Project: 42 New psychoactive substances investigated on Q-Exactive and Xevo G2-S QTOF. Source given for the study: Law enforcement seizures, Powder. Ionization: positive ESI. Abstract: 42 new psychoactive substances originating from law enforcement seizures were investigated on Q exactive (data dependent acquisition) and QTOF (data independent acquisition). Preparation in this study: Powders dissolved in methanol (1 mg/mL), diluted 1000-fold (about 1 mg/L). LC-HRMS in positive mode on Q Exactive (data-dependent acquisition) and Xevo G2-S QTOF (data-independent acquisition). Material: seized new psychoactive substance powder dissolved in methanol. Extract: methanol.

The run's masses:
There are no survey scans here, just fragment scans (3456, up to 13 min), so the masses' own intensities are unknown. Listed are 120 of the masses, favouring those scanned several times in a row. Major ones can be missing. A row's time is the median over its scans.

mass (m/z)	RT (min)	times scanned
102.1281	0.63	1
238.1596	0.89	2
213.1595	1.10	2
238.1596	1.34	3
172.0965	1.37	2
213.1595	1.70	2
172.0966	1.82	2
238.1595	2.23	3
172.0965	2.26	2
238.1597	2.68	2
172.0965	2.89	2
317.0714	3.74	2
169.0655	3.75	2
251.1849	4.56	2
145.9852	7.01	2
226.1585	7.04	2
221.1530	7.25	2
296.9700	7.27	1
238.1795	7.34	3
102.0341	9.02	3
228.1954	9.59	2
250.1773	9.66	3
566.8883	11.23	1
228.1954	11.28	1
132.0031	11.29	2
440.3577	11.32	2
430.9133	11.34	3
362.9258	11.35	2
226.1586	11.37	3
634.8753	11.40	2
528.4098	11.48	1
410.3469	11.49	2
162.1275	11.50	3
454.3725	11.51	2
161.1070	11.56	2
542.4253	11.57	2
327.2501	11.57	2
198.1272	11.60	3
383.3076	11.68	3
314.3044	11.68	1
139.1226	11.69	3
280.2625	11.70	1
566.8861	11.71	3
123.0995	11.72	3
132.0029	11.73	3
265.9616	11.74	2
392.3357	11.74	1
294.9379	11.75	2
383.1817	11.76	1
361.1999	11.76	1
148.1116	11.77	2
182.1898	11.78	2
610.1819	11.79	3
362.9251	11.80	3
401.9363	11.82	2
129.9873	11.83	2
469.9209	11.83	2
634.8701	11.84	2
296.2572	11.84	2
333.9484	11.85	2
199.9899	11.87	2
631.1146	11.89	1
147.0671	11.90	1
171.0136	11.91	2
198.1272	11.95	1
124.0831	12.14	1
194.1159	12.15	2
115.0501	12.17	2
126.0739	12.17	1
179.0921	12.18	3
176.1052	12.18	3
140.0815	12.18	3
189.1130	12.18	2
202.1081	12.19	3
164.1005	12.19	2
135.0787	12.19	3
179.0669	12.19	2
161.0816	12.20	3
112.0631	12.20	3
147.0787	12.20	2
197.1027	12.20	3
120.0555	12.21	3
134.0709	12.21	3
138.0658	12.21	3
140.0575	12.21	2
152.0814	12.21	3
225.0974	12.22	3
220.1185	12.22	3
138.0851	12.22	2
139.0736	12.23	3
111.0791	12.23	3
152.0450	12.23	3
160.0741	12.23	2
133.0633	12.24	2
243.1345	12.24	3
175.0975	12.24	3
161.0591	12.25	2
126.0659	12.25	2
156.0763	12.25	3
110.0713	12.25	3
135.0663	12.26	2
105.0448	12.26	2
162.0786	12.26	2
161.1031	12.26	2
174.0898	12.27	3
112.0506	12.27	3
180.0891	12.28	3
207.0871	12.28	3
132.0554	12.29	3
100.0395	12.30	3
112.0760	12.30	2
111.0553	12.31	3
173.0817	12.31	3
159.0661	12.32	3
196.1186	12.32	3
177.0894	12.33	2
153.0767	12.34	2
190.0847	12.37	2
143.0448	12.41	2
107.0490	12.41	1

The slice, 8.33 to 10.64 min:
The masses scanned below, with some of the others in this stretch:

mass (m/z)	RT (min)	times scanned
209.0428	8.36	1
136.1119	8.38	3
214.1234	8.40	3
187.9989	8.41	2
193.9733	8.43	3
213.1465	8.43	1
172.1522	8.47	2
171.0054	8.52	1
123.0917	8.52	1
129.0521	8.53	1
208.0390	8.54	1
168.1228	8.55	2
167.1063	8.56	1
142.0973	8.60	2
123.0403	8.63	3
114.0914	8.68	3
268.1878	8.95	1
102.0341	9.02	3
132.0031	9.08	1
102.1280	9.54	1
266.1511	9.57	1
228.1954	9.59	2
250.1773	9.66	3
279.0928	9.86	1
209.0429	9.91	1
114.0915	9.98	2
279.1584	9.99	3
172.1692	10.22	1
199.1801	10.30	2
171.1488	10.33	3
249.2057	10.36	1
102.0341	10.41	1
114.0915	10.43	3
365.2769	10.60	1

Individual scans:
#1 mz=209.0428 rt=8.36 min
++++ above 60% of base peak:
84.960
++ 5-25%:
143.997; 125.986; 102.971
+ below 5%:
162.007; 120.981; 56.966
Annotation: Reads as inorganic or metal-containing ion.

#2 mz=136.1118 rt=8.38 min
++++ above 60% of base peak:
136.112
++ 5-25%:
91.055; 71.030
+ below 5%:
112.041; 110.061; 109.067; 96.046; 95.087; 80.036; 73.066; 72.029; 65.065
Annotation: The ion is C9H14N+.

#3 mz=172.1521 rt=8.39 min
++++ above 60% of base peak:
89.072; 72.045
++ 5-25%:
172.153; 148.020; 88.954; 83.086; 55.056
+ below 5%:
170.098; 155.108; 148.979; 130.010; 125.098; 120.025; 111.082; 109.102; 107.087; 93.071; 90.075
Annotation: Ion C9H19N2O+, likely [M+H]+ of C9H18N2O; structure open. The selected precursor is its M+1 isotope peak.

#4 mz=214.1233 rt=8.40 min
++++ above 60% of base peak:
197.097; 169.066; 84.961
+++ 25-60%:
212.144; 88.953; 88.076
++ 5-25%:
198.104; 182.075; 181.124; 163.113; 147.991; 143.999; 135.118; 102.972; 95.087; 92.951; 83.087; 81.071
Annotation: Neutral losses: NH3 to 197.097, C2H7N to 169.066. Small ions: 163.113 C11H15O+, 135.118 C10H15+, 95.087 C7H11+, 81.071 C6H9+.

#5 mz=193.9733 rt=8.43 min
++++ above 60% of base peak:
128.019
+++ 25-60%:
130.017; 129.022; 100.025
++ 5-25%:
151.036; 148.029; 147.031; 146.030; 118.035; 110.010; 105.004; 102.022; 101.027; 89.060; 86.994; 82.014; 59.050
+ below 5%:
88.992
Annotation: No annotation.

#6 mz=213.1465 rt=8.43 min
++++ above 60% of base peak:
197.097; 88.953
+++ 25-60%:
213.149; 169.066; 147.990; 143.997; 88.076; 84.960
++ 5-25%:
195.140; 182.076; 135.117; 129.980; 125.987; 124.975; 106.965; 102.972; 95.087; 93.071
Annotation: Ion formula probably C12H21O3+. This spectrum alone may not be enough to confirm it. Much of the strong signal is not assigned to this ion.

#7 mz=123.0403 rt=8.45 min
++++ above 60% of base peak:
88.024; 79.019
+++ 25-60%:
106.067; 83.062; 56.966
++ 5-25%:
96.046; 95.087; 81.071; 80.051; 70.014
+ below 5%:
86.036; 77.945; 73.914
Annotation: Unknown.

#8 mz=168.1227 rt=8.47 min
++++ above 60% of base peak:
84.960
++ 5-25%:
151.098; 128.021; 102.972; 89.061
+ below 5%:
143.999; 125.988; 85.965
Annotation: The ion is C6H18NO4+. Much of the strong signal is not assigned to this ion.

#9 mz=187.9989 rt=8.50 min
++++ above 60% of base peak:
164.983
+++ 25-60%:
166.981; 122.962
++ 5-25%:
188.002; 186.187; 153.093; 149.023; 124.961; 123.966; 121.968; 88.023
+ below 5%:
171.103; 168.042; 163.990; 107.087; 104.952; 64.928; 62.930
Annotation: Reads as inorganic or metal-containing ion.

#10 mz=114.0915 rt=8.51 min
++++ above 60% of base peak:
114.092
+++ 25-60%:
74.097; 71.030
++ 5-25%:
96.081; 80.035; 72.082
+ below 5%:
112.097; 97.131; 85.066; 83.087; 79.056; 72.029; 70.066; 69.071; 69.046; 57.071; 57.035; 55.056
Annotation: Ion C6H12NO+, likely [M+H]+ of C6H11NO; structure open.
Peak formulas, by exact mass:
  57.035 C3H5O+ loss of C3H7N
  69.071 C5H9+ loss of CH3NO
  70.066 C4H8N+ loss of C2H4O
  72.082 C4H10N+ loss of C2H2O
  79.056 C6H7+ loss of H2O + NH3
  85.066 C5H9O+ loss of CH3N
  96.081 C6H10N+ loss of H2O
  114.092 precursor
Chance of each structure for C6H11NO [M+H]+:
  Caprolactam, OC1=NCCCCC1 (39%)
  azepan-4-one, O=C1CCCNCC1 (3%)
  2-Acetylpyrrolidine, CC(=O)C1CCCN1 (3%)
  not listed (55%)

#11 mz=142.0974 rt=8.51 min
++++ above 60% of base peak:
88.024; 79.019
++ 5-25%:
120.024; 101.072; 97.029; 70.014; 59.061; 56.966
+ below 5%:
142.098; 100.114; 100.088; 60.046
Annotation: Ion C6H12N3O+, likely [M+H]+ of C6H11N3O; structure open. Much of the strong signal is not assigned to this ion.

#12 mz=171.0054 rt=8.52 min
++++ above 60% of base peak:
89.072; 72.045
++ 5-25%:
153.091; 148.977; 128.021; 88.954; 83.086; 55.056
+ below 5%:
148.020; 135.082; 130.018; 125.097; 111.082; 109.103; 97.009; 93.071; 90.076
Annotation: Unassigned.

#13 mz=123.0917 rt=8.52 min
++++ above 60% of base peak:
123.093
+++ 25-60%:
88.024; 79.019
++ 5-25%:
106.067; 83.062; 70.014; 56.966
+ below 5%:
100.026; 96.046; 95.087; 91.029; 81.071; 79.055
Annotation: Ion formula probably C7H11N2+. This spectrum alone may not be enough to confirm it.

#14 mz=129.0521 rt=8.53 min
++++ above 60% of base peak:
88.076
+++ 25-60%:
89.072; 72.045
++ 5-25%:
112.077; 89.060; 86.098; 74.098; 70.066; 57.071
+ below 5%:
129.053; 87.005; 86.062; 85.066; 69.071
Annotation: Small ions: 89.060 C4H9O2+, 72.045 C3H6NO+, 57.071 C4H9+. Possible markers: 89.060 (polyethylene glycol unit).

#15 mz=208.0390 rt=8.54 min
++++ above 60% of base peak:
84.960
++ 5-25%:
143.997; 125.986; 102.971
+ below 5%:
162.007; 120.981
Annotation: Probably not a sample metabolite as such: calcium adduct ion, CaC7H10N3O2+.

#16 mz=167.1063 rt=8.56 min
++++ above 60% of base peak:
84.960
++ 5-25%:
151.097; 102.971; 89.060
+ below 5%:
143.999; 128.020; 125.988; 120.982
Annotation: Ion formula probably C10H15O2+. Much of the strong signal is not assigned to this ion.

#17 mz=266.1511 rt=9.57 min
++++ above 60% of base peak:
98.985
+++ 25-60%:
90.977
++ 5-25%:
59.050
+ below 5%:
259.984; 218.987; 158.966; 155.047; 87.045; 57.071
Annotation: The ion is C13H25KNO2+. This ion alone may not settle the call.
Peak formulas, by exact mass:
  59.050 C3H7O+
  87.045 C4H7O2+
  98.985 C2H4KO2+
  155.047 C6H12KO2+

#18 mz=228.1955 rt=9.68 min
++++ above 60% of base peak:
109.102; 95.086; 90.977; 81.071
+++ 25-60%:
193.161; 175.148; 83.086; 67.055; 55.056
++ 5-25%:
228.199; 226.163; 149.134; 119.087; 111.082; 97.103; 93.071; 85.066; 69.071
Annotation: The ion is C13H26NO2+.
Peak formulas, by exact mass:
  55.056 C4H7+
  67.055 C5H7+
  69.071 C5H9+
  81.071 C6H9+
  83.086 C6H11+
  85.066 C5H9O+
  93.071 C7H9+
  95.086 C7H11+
  97.103 C7H13+
  109.102 C8H13+
  111.082 C7H11O+
  119.087 C9H11+
  149.134 C11H17+
  175.148 C13H19+ loss of 2 H2O + NH3
  228.199 precursor

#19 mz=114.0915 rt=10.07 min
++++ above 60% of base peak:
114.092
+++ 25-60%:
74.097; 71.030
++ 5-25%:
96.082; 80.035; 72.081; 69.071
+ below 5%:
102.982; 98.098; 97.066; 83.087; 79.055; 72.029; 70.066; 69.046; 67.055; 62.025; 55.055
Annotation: Ion C6H12NO+, likely [M+H]+ of C6H11NO; structure open.
Peak formulas, by exact mass:
  69.071 C5H9+ loss of CH3NO
  70.066 C4H8N+ loss of C2H4O
  72.081 C4H10N+ loss of C2H2O
  79.055 C6H7+ loss of H2O + NH3
  96.082 C6H10N+ loss of H2O
  114.092 precursor
Chance of each structure for C6H11NO [M+H]+:
  Caprolactam, OC1=NCCCCC1 (39%)
  azepan-4-one, O=C1CCCNCC1 (3%)
  2-Acetylpyrrolidine, CC(=O)C1CCCN1 (3%)
  not listed (55%)

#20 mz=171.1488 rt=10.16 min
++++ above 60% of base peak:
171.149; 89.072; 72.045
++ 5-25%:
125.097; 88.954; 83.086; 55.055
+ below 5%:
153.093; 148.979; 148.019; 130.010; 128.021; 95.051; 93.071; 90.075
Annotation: Ion C9H19N2O+, likely [M+H]+ of C9H18N2O; structure open.
Peak formulas, by exact mass:
  55.055 C4H7+
  72.045 C3H6NO+ loss of C6H13N
  83.086 C6H11+ loss of C3H8N2O
  89.072 C3H9N2O+ loss of C6H10
  125.097 C8H13O+ loss of CH6N2
  171.149 precursor
Chance of each structure for C9H18N2O [M+H]+:
  3-Cyclohexyl-1,1-dimethylurea, CN(C)C(=O)NC1CCCCC1 (50%)
  not listed (50%)

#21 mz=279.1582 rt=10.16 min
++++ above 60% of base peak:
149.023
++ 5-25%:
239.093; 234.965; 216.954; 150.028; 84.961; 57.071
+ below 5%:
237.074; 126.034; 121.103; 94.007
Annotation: Ion C16H23O4+, likely [M+H]+ of C16H22O4; structure open. Likely class: Benzene and substituted derivatives.
Peak formulas, by exact mass:
  57.071 C4H9+
  149.023 C8H5O3+

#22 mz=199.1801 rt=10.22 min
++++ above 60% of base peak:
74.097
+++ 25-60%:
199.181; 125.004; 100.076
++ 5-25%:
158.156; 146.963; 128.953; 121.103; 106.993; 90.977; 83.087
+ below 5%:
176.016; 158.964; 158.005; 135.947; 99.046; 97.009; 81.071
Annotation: Ion C11H23N2O+, likely [M+H]+ of C11H22N2O; structure open.
Peak formulas, by exact mass:
  74.097 C4H12N+
  81.071 C6H9+
  83.087 C6H11+
  100.076 C5H10NO+ loss of C6H13N
  121.103 C9H13+
  158.156 C9H20NO+ loss of C2H3N
  199.181 precursor
Chance of each structure for C11H22N2O [M+H]+:
  3-cyclohexyl-1,1-diethylurea, CCN(CC)C(=O)NC1CCCCC1 (36%)
  not listed (64%)

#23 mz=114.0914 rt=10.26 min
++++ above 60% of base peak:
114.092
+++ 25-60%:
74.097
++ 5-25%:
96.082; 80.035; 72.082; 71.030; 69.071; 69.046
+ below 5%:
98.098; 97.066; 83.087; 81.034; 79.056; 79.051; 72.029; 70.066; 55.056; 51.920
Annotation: Ion C6H12NO+, likely [M+H]+ of C6H11NO; structure open.
Peak formulas, by exact mass:
  69.071 C5H9+ loss of CH3NO
  70.066 C4H8N+ loss of C2H4O
  72.082 C4H10N+ loss of C2H2O
  79.056 C6H7+ loss of H2O + NH3
  96.082 C6H10N+ loss of H2O
  114.092 precursor
Chance of each structure for C6H11NO [M+H]+:
  Caprolactam, OC1=NCCCCC1 (39%)
  azepan-4-one, O=C1CCCNCC1 (3%)
  2-Acetylpyrrolidine, CC(=O)C1CCCN1 (3%)
  not listed (55%)

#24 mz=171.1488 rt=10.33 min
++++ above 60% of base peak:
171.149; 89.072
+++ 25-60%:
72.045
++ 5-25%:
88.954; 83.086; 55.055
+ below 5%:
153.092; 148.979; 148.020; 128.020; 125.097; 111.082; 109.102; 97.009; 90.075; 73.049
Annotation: Ion C9H19N2O+, likely [M+H]+ of C9H18N2O; structure open.
Peak formulas, by exact mass:
  55.055 C4H7+
  72.045 C3H6NO+ loss of C6H13N
  83.086 C6H11+ loss of C3H8N2O
  89.072 C3H9N2O+ loss of C6H10
  171.149 precursor
Chance of each structure for C9H18N2O [M+H]+:
  3-Cyclohexyl-1,1-dimethylurea, CN(C)C(=O)NC1CCCCC1 (50%)
  not listed (50%)

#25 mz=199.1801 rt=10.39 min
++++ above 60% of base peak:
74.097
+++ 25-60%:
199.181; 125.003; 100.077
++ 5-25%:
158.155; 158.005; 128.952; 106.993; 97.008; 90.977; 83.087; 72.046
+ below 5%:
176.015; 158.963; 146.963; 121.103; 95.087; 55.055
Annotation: Ion C11H23N2O+, likely [M+H]+ of C11H22N2O; structure open.
Peak formulas, by exact mass:
  72.046 C3H6NO+
  74.097 C4H12N+
  83.087 C6H11+
  100.077 C5H10NO+ loss of C6H13N
  158.155 C9H20NO+ loss of C2H3N
  199.181 precursor
Chance of each structure for C11H22N2O [M+H]+:
  3-cyclohexyl-1,1-diethylurea, CCN(CC)C(=O)NC1CCCCC1 (36%)
  not listed (64%)

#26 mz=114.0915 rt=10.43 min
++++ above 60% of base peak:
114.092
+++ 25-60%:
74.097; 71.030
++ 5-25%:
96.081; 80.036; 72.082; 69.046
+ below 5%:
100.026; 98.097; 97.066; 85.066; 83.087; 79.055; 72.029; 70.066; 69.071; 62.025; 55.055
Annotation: Ion C6H12NO+, likely [M+H]+ of C6H11NO; structure open.
Peak formulas, by exact mass:
  55.055 C4H7+ loss of C2H5NO
  69.071 C5H9+ loss of CH3NO
  70.066 C4H8N+ loss of C2H4O
  72.082 C4H10N+ loss of C2H2O
  79.055 C6H7+ loss of H2O + NH3
  96.081 C6H10N+ loss of H2O
  114.092 precursor
Chance of each structure for C6H11NO [M+H]+:
  Caprolactam, OC1=NCCCCC1 (39%)
  azepan-4-one, O=C1CCCNCC1 (3%)
  2-Acetylpyrrolidine, CC(=O)C1CCCN1 (3%)
  not listed (55%)

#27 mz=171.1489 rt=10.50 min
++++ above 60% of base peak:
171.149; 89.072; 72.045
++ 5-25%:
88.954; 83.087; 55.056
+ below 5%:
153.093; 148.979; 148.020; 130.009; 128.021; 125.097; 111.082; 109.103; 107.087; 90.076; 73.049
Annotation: Ion C9H19N2O+, likely [M+H]+ of C9H18N2O; structure open.
Peak formulas, by exact mass:
  55.056 C4H7+
  72.045 C3H6NO+ loss of C6H13N
  83.087 C6H11+ loss of C3H8N2O
  89.072 C3H9N2O+ loss of C6H10
  171.149 precursor
Chance of each structure for C9H18N2O [M+H]+:
  3-Cyclohexyl-1,1-dimethylurea, CN(C)C(=O)NC1CCCCC1 (50%)
  not listed (50%)

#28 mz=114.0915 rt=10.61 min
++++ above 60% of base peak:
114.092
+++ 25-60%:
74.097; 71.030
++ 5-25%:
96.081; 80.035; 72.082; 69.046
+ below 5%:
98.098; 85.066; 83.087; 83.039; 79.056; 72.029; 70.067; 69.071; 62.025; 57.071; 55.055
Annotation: Ion C6H12NO+, likely [M+H]+ of C6H11NO; structure open.
Peak formulas, by exact mass:
  69.071 C5H9+ loss of CH3NO
  70.067 C4H8N+ loss of C2H4O
  72.082 C4H10N+ loss of C2H2O
  79.056 C6H7+ loss of H2O + NH3
  96.081 C6H10N+ loss of H2O
  114.092 precursor
Chance of each structure for C6H11NO [M+H]+:
  Caprolactam, OC1=NCCCCC1 (39%)
  azepan-4-one, O=C1CCCNCC1 (3%)
  2-Acetylpyrrolidine, CC(=O)C1CCCN1 (3%)
  not listed (55%)

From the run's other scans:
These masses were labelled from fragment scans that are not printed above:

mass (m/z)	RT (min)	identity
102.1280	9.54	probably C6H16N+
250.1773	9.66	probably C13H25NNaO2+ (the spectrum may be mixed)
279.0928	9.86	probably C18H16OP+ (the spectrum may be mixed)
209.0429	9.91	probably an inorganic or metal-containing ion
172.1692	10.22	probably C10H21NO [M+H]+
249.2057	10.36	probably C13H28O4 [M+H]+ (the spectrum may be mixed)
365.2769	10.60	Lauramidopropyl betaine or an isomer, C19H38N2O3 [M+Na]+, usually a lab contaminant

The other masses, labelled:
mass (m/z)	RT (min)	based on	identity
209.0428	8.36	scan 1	probably an inorganic or metal-containing ion
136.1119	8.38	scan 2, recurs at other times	probably C9H14N+ (perhaps background, or a peak's tail)
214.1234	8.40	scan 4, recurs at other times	not assigned (perhaps background, or a peak's tail)
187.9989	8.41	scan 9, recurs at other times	probably an inorganic or metal-containing ion (perhaps background, or a peak's tail)
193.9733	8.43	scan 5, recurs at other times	not assigned (perhaps background, or a peak's tail)
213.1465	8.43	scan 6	tentatively C12H21O3+ (the spectrum may be mixed)
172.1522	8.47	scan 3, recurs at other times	perhaps an isotope peak of C9H19N2O+ (perhaps background, or a peak's tail)
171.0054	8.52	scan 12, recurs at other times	not assigned (perhaps background, or a peak's tail)
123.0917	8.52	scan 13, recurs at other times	tentatively C7H11N2+ (perhaps background, or a peak's tail)
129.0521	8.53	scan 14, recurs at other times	not assigned (perhaps background, or a peak's tail)
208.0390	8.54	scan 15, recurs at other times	probably a calcium adduct ion (perhaps background, or a peak's tail)
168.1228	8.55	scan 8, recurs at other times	probably C6H18NO4+ (the spectrum may be mixed) (perhaps background, or a peak's tail)
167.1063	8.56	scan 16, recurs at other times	tentatively C10H15O2+ (the spectrum may be mixed) (perhaps background, or a peak's tail)
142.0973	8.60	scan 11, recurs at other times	probably C6H11N3O [M+H]+ (the spectrum may be mixed) (perhaps background, or a peak's tail)
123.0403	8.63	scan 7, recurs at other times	not assigned (perhaps background, or a peak's tail)
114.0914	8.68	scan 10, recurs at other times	probably C6H11NO [M+H]+ (perhaps background, or a peak's tail)
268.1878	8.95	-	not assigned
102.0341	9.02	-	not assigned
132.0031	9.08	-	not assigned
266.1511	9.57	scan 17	probably C13H25KNO2+
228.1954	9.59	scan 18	C13H26NO2+
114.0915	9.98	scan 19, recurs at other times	probably C6H11NO [M+H]+ (perhaps background, or a peak's tail)
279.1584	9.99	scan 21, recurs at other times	probably C16H22O4 [M+H]+ (perhaps background, or a peak's tail)
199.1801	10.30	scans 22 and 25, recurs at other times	probably C11H22N2O [M+H]+ (perhaps background, or a peak's tail)
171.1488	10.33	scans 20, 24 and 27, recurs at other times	probably C9H18N2O [M+H]+ (perhaps background, or a peak's tail)
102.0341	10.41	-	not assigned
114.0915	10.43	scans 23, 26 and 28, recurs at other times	probably C6H11NO [M+H]+ (perhaps background, or a peak's tail)